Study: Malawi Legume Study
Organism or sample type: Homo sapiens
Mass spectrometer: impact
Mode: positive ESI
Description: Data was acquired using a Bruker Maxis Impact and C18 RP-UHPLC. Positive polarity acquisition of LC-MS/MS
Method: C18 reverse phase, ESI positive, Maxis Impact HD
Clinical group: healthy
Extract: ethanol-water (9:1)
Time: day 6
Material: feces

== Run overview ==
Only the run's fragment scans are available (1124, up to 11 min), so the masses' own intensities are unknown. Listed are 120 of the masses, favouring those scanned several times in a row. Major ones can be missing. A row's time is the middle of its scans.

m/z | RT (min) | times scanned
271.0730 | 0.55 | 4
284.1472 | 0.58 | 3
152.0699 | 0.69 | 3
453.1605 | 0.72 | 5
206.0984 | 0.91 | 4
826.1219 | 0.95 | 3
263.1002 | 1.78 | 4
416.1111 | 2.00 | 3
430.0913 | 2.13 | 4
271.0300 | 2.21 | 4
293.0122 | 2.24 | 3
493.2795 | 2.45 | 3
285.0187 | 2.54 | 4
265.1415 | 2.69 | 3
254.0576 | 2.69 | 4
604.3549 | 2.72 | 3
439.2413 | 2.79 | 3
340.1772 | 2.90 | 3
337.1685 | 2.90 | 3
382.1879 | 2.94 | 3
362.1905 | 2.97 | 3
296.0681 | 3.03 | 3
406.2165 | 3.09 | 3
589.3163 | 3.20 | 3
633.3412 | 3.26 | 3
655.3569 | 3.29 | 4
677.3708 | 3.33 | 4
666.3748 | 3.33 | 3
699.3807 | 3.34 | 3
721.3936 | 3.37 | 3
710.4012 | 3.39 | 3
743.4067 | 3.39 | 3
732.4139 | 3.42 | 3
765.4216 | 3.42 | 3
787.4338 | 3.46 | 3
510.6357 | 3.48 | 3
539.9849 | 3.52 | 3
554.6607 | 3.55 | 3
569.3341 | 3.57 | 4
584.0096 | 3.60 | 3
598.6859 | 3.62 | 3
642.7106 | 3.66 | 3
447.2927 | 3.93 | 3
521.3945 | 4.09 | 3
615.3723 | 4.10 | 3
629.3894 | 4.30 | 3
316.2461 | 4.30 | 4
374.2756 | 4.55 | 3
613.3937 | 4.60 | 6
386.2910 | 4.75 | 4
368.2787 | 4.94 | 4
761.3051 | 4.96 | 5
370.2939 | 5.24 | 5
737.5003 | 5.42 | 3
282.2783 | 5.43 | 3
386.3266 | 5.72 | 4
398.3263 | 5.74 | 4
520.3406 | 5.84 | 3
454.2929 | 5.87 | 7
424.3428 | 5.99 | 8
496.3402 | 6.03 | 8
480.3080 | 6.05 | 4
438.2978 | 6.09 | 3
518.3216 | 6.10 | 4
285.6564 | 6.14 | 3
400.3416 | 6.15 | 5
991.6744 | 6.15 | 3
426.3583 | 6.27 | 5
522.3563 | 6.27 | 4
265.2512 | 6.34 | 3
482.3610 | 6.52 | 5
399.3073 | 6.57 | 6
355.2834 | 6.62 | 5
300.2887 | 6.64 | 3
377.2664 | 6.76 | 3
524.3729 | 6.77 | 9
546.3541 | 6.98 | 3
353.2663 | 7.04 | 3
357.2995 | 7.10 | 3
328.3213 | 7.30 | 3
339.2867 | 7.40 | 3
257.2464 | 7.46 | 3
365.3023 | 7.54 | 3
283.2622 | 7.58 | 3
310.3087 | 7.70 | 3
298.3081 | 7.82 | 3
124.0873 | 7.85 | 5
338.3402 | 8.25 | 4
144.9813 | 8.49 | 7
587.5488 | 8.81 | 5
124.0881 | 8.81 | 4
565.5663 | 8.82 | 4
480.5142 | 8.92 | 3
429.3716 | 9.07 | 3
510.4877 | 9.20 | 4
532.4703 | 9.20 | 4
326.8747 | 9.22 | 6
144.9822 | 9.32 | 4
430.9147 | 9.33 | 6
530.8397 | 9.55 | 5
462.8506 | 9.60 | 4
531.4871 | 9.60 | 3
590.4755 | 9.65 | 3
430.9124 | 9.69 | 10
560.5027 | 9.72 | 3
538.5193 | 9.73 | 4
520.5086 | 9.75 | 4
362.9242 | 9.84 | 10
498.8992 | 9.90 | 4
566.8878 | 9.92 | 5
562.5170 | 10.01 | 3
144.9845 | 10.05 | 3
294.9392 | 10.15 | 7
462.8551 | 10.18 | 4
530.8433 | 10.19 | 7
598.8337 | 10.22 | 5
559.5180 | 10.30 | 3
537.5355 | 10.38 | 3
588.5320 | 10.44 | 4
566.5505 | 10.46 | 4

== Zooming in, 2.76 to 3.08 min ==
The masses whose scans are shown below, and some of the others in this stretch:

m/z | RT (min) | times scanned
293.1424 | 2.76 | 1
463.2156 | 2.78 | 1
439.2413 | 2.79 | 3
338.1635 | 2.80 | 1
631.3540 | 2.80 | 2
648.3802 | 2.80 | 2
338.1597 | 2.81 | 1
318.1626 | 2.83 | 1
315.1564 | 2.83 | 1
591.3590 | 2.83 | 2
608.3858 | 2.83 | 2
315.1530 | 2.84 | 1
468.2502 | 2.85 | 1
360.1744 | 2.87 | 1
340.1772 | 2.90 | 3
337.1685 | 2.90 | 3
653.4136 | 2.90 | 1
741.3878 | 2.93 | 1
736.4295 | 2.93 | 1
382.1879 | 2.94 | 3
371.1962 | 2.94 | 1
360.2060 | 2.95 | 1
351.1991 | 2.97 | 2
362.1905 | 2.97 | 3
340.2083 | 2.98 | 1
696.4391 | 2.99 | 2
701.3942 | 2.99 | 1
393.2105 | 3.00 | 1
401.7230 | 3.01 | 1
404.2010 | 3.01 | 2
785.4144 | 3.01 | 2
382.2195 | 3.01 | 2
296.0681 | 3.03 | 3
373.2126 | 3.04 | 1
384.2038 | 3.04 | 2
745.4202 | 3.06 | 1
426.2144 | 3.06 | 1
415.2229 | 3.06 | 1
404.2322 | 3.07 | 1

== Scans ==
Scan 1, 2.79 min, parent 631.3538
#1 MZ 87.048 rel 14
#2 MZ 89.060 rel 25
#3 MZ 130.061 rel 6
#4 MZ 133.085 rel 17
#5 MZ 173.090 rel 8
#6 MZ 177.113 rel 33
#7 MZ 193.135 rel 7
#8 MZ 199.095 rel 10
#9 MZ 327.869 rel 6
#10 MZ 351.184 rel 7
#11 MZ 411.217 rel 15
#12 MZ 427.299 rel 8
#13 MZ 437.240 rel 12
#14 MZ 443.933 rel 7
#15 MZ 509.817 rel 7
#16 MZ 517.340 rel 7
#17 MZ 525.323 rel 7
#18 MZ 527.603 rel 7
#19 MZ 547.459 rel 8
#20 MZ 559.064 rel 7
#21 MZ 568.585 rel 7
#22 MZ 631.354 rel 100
Ion formula probably C28H55O15+.

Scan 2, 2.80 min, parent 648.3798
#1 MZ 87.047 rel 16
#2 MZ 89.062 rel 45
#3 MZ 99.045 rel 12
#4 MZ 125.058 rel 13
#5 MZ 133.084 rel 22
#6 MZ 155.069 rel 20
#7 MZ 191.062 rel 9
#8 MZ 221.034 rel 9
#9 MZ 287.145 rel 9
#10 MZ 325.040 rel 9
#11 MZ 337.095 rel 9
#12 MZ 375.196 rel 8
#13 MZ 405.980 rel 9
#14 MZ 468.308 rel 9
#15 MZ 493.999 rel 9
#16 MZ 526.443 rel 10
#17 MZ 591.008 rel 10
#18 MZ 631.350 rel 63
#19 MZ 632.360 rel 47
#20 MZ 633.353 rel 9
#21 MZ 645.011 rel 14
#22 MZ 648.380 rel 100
Ion formula probably C28H58NO15+. Another ion of the same compound would help confirm this.

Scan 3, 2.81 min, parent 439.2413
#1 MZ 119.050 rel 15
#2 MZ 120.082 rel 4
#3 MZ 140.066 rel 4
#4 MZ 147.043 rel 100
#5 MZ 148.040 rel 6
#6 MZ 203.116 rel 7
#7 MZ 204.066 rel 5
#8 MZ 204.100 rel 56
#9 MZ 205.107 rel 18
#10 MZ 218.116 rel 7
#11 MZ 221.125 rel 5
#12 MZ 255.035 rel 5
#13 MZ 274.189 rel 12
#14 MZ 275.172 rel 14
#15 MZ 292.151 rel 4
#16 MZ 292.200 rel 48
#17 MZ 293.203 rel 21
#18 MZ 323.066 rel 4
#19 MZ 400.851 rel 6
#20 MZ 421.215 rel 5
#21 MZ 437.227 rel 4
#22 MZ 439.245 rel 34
Tentatively Dicoumaroyl Spermidine, O=C(C=Cc1ccc(O)cc1)NCCCCNCCCNC(=O)C=Cc1ccc(O)cc1 or a related isomer (C25H31N3O4, [M+H]+). The selected precursor is its M+1 isotope peak. (p = 0.59)

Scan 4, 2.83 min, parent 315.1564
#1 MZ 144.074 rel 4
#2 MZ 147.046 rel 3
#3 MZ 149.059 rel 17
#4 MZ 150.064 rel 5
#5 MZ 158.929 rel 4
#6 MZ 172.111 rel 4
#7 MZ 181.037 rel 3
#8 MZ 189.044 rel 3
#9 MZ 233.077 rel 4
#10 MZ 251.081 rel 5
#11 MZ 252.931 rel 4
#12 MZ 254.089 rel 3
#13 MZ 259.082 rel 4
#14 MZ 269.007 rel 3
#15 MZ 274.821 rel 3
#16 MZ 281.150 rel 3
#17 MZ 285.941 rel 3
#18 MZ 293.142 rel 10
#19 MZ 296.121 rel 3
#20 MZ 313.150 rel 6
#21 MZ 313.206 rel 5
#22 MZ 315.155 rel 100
Ion formula probably C17H24NaO4+.

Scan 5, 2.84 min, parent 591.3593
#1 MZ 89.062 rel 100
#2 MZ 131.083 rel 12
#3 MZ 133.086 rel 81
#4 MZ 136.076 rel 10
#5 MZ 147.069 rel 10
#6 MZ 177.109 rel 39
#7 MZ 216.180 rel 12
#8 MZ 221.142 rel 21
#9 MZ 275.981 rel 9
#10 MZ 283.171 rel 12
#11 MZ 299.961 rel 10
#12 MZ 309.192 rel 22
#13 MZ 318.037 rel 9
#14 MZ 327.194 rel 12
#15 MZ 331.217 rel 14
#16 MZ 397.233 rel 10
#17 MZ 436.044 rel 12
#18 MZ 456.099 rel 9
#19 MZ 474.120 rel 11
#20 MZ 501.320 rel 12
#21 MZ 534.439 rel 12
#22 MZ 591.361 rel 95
Composition C26H55O14+; not identified further. Some main peaks are unassigned, so the spectrum may be mixed.

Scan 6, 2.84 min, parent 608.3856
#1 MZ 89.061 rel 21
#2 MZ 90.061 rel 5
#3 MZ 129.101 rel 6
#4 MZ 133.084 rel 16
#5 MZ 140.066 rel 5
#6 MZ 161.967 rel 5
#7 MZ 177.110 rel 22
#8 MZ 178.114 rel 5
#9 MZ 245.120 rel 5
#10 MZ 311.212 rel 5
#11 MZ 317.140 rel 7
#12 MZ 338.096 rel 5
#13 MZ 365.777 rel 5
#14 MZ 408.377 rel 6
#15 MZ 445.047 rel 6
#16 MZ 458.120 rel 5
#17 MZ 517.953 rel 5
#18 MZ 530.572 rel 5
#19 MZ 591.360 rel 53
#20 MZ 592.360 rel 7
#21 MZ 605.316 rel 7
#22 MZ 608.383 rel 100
Likely HO-PEG13-OH, OCCOCCOCCOCCOCCOCCOCCOCCOCCOCCOCCOCCOCCO (C26H54O14, [M+NH4]+).

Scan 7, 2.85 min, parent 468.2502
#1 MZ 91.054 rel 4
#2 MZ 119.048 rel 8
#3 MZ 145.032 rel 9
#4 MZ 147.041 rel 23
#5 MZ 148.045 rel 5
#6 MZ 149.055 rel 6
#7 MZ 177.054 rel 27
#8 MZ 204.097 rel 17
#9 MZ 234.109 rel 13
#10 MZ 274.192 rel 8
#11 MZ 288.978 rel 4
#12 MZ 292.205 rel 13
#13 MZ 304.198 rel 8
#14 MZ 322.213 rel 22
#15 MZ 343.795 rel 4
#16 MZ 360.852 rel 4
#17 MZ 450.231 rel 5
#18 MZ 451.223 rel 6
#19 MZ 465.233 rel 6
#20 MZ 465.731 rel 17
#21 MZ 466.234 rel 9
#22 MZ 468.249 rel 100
Tentatively COc1cc(C=CC(=O)N(CCCN)CCCCNC(=O)C=Cc2ccc(O)cc2)ccc1O or a related isomer (C26H33N3O5, [M+H]+). (p = 0.51).
Assigned peaks:
91.054: C7H7+
147.041: C4H7N2O4+
149.055: C4H9N2O4+
177.054: C10H9O3+
204.097: C7H14N3O4+
234.109: C8H16N3O5+
274.192: C16H24N3O+
292.205: C21H26N+
451.223: C26H31N2O5+ (loss of NH3)
468.249: C26H34N3O5+ (precursor)
Possible structures for C26H33N3O5 [M+H]+ (probability):
COc1cc(C=CC(=O)N(CCCN)CCCCNC(=O)C=Cc2ccc(O)cc2)ccc1O, p=10%
COc1cc(C=CC(=O)NCCCCN(CCCN)C(=O)C=Cc2ccc(O)cc2)ccc1O, p=9%
COc1cc(C=CC(=O)NCCCN(CCCCN)C(=O)C=Cc2ccc(O)cc2)ccc1O, p=9%
COc1cc(C=CC(=O)N(CCCCN)CCCNC(=O)C=Cc2ccc(O)cc2)ccc1O, p=5%
not listed, p=67%

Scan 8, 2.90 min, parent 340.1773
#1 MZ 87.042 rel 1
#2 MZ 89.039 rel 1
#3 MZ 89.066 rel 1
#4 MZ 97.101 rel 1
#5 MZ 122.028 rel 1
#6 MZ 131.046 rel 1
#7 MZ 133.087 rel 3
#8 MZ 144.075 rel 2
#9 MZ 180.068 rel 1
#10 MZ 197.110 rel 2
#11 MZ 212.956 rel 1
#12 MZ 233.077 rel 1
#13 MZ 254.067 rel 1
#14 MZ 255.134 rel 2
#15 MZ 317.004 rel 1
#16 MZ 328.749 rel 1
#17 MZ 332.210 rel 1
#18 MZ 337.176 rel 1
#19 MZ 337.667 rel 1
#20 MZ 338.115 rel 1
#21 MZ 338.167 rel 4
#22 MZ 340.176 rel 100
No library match. No formula scored well. By mass alone: 144.075 C5H10N3O2+, 97.101 C7H13+, 89.039 C7H5+.

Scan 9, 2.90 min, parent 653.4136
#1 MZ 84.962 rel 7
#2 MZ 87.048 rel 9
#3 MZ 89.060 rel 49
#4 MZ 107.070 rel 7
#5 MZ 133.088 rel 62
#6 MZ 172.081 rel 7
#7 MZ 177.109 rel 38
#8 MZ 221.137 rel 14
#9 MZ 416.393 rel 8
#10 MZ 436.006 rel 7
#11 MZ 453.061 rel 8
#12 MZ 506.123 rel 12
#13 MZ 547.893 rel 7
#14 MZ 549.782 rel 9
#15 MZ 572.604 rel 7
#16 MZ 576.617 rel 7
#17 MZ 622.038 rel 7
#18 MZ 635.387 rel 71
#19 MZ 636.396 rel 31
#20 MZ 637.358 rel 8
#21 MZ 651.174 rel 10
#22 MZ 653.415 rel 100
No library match. No formula scored well. By mass alone: 107.070 C4H11O3+, 89.060 C4H9O2+. Often a marker: 89.060 (polyethylene glycol unit); isomers are possible.

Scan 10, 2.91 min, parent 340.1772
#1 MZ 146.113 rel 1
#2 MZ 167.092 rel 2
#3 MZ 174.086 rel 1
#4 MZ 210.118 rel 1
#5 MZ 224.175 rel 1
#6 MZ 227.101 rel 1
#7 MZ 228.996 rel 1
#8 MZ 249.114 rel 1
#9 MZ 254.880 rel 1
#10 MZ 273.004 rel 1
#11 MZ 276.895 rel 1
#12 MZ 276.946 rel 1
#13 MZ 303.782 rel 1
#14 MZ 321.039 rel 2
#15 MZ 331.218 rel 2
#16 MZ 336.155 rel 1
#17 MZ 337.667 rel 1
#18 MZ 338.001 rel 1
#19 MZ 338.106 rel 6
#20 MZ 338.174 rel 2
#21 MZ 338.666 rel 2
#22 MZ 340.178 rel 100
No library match. No formula scored well. Precursor loses C3H9NO2 to 249.114.

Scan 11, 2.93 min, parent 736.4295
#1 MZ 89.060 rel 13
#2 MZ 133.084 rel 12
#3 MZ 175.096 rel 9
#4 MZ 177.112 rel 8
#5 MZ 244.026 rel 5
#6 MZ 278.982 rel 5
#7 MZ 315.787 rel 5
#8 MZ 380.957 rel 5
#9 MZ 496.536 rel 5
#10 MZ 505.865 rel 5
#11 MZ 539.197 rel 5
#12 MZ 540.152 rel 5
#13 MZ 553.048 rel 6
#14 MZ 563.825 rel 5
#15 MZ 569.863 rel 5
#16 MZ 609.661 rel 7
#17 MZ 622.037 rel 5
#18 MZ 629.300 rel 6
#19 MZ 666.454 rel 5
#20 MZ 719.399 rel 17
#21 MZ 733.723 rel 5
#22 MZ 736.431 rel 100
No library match. No formula scored well. Precursor loses NH3 to 719.399. By mass alone: 89.060 C4H9O2+. Often a marker: 89.060 (polyethylene glycol unit); isomers are possible.

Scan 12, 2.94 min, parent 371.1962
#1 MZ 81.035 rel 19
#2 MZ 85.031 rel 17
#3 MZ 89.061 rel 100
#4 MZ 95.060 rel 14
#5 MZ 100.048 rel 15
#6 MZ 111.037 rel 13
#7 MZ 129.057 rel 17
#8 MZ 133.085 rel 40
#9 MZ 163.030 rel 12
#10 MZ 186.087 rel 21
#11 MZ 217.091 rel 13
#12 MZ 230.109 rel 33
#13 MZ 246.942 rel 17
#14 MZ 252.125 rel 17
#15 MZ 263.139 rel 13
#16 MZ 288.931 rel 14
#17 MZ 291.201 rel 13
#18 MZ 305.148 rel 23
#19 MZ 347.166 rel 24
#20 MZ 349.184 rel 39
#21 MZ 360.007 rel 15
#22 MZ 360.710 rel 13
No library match. No formula scored well. By mass alone: 95.060 C5H7N2+.

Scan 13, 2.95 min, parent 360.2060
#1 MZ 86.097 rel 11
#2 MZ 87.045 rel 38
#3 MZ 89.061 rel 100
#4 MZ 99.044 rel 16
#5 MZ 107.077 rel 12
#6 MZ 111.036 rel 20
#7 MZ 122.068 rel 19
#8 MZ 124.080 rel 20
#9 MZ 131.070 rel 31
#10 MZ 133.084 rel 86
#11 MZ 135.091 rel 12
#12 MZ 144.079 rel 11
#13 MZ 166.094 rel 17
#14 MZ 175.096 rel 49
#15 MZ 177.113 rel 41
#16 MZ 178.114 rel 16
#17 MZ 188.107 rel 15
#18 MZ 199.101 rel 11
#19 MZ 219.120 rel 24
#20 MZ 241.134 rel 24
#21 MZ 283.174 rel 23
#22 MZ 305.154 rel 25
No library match. No formula scored well. By mass alone: 135.091 C8H11N2+, 89.061 C4H9O2+, 86.097 C5H12N+. Often a marker: 89.061 (polyethylene glycol unit); isomers are possible.

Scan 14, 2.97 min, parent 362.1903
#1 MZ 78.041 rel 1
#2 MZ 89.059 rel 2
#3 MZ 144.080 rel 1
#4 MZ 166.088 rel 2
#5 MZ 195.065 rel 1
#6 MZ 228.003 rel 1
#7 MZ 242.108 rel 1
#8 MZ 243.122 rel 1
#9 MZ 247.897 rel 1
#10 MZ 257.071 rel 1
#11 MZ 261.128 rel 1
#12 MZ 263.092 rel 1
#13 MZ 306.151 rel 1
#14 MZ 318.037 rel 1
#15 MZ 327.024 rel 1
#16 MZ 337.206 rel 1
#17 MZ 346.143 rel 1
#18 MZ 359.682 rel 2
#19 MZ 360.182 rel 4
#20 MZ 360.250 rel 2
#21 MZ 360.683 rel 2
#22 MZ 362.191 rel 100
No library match. No formula scored well. By mass alone: 144.080 C10H10N+, 89.059 C4H9O2+. Often a marker: 89.059 (polyethylene glycol unit); isomers are possible.

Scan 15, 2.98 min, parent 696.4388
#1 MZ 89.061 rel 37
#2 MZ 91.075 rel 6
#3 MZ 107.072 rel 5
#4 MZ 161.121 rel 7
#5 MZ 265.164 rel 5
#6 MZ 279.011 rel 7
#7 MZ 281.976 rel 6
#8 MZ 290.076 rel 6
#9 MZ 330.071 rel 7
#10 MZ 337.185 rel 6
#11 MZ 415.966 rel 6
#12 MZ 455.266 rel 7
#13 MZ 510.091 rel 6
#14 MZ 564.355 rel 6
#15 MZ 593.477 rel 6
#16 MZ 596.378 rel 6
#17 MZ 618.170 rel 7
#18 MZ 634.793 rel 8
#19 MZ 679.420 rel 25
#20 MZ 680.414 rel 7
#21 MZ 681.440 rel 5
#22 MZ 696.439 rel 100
Ion formula probably C30H66NO16+. This scan alone may not settle the call.

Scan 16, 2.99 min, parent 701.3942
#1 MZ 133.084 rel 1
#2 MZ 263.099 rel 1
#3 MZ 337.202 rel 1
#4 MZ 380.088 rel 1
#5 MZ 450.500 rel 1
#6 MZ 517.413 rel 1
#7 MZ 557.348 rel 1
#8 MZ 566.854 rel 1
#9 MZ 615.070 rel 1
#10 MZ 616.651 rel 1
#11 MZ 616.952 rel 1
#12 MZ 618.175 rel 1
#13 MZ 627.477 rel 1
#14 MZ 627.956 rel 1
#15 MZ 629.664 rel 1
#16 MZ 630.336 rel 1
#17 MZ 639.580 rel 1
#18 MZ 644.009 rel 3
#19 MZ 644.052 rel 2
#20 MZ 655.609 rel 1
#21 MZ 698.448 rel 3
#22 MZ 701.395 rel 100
Ion formula probably C30H62NaO16+. Another ion of the same compound would help confirm this.

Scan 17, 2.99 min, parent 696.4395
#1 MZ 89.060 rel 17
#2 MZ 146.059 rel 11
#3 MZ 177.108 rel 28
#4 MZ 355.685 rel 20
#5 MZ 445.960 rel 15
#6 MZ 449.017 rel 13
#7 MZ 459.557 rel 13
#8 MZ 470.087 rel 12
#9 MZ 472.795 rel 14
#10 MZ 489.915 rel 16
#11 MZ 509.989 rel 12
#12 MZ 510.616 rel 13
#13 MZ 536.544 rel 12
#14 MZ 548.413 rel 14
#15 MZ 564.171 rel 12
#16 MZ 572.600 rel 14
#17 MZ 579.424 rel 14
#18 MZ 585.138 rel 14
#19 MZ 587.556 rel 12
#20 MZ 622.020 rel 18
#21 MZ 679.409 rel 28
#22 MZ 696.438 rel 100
Ion formula probably C30H66NO16+. This scan alone may not settle the call. Some main peaks are unassigned, so the spectrum may be mixed.

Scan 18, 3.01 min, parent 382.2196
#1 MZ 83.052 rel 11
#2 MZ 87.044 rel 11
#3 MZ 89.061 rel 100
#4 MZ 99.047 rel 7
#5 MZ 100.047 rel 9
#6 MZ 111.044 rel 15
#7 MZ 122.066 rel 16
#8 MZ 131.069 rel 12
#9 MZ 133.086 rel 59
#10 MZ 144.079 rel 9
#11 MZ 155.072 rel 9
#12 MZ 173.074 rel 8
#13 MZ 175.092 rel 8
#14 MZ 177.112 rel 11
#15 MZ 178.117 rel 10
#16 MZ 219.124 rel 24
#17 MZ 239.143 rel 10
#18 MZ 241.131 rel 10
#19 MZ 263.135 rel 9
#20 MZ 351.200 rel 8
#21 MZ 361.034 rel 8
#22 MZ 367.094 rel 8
Ion formula probably C20H32NO6+. This scan alone may not settle the call. (p = 0.71).
Assigned peaks:
87.044: C4H7O2+
111.044: C6H7O2+
131.069: C6H11O3+
133.086: C6H13O3+
144.079: C10H10N+
177.112: C8H17O4+
239.143: C17H19O+

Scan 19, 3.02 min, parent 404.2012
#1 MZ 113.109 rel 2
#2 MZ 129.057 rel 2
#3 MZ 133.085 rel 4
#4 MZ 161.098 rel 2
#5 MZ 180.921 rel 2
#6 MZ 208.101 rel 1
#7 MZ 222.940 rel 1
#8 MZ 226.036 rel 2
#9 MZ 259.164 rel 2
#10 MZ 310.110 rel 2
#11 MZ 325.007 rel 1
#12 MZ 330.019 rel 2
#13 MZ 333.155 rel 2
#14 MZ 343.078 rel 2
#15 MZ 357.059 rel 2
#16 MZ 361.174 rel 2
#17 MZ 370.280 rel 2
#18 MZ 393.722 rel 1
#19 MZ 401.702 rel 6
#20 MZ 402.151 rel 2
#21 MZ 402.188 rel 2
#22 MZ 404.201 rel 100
Ion formula probably C20H31NNaO6+. Another ion of the same compound would help confirm this.

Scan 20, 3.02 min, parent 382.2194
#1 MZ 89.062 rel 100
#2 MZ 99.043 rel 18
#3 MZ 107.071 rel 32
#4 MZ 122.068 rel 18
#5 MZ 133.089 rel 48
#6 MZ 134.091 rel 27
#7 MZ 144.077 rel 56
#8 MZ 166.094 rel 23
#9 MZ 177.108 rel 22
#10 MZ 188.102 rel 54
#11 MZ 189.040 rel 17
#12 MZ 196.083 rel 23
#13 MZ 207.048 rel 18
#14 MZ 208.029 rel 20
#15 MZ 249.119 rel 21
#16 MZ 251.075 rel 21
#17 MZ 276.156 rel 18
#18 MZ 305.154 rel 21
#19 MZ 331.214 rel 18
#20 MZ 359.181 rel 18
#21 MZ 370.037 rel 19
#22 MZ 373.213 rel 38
Ion formula probably C20H32NO6+. This scan alone may not settle the call.

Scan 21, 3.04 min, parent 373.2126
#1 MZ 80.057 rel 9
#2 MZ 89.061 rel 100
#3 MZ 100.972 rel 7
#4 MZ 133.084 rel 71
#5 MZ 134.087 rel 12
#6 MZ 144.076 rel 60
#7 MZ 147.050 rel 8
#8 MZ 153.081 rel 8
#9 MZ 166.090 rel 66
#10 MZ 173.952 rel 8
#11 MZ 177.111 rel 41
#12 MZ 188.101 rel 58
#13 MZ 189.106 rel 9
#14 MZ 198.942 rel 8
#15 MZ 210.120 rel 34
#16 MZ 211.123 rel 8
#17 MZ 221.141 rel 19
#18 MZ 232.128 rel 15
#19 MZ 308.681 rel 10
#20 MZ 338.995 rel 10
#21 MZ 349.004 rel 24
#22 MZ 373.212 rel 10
Likely magnesium adduct ion: MgC11H33N4O8+. (p = 0.58)

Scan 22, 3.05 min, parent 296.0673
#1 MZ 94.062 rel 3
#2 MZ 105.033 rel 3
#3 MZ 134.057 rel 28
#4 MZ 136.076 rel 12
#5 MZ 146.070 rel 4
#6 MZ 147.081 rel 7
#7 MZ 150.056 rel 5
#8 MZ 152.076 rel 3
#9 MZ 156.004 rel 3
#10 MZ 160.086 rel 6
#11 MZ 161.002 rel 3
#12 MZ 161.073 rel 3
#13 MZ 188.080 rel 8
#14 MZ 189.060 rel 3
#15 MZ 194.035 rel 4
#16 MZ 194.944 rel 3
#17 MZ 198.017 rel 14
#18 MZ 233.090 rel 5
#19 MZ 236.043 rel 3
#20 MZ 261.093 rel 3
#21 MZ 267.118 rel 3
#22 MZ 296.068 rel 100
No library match. Formula candidates: C11H16NNaO5P+, score 0.13.

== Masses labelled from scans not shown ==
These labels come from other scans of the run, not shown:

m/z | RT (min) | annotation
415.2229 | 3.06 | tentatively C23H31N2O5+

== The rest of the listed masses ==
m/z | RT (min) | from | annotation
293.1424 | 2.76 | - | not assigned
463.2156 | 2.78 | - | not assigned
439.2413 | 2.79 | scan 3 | perhaps an isotope peak of C25H32N3O4+
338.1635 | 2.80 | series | probably an ethoxylated polymer, in a series 44.026 Da apart in neutral mass
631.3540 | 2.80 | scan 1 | tentatively C28H55O15+
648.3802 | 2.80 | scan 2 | tentatively C28H58NO15+
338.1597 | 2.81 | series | probably an ethoxylated polymer, in a series 44.026 Da apart in neutral mass
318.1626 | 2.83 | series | probably an ethoxylated polymer, in a series 44.026 Da apart in neutral mass
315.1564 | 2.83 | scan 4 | tentatively C17H24NaO4+
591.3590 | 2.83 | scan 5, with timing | probably [M+H]+ of the molecule that gives 608.3858 (likely HO-PEG13-OH), usually a lab contaminant
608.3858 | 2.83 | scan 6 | likely HO-PEG13-OH, C26H54O14 [M+NH4]+, usually a lab contaminant
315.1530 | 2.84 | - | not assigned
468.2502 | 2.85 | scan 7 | tentatively COc1cc(C=CC(=O)N(CCCN)CCCCNC(=O)C=Cc2ccc(O)cc2)ccc1O or an isomer, C26H33N3O5 [M+H]+
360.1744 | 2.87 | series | probably an ethoxylated polymer, in a series 44.026 Da apart in neutral mass
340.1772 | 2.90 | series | probably an ethoxylated polymer, in a series 44.026 Da apart in neutral mass
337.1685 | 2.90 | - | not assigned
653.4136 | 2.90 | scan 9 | not assigned
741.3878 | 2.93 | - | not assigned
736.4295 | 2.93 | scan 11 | not assigned
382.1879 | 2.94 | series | probably an ethoxylated polymer, in a series 44.026 Da apart in neutral mass
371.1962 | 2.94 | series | probably an ethoxylated polymer, in a series 44.026 Da apart in neutral mass
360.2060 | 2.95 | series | probably an ethoxylated polymer, in a series 44.026 Da apart in neutral mass
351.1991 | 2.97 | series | probably an ethoxylated polymer, in a series 44.026 Da apart in neutral mass
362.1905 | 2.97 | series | probably an ethoxylated polymer, in a series 44.026 Da apart in neutral mass
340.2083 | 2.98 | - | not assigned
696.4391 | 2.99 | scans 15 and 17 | tentatively C30H66NO16+
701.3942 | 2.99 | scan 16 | tentatively C30H62NaO16+
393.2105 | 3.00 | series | probably an ethoxylated polymer, in a series 44.026 Da apart in neutral mass
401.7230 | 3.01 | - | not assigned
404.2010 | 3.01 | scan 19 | tentatively C20H31NNaO6+, in a PEG-type series, so probably a contaminant
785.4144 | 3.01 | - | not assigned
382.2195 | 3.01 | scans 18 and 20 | tentatively C20H32NO6+, in a PEG-type series, so probably a contaminant
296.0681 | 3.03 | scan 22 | not assigned
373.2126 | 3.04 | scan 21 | probably a magnesium adduct ion, in a PEG-type series, so probably a contaminant
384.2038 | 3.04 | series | probably an ethoxylated polymer, in a series 44.026 Da apart in neutral mass
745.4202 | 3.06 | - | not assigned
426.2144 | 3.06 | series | probably an ethoxylated polymer, in a series 44.026 Da apart in neutral mass
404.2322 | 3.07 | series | probably an ethoxylated polymer, in a series 44.026 Da apart in neutral mass

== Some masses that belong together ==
- At 2.83 min, 2 masses probably come from one molecule, likely HO-PEG13-OH (C26H54O14), usually a lab contaminant: 608.3858 [M+NH4]+ and 591.3590 [M+H]+.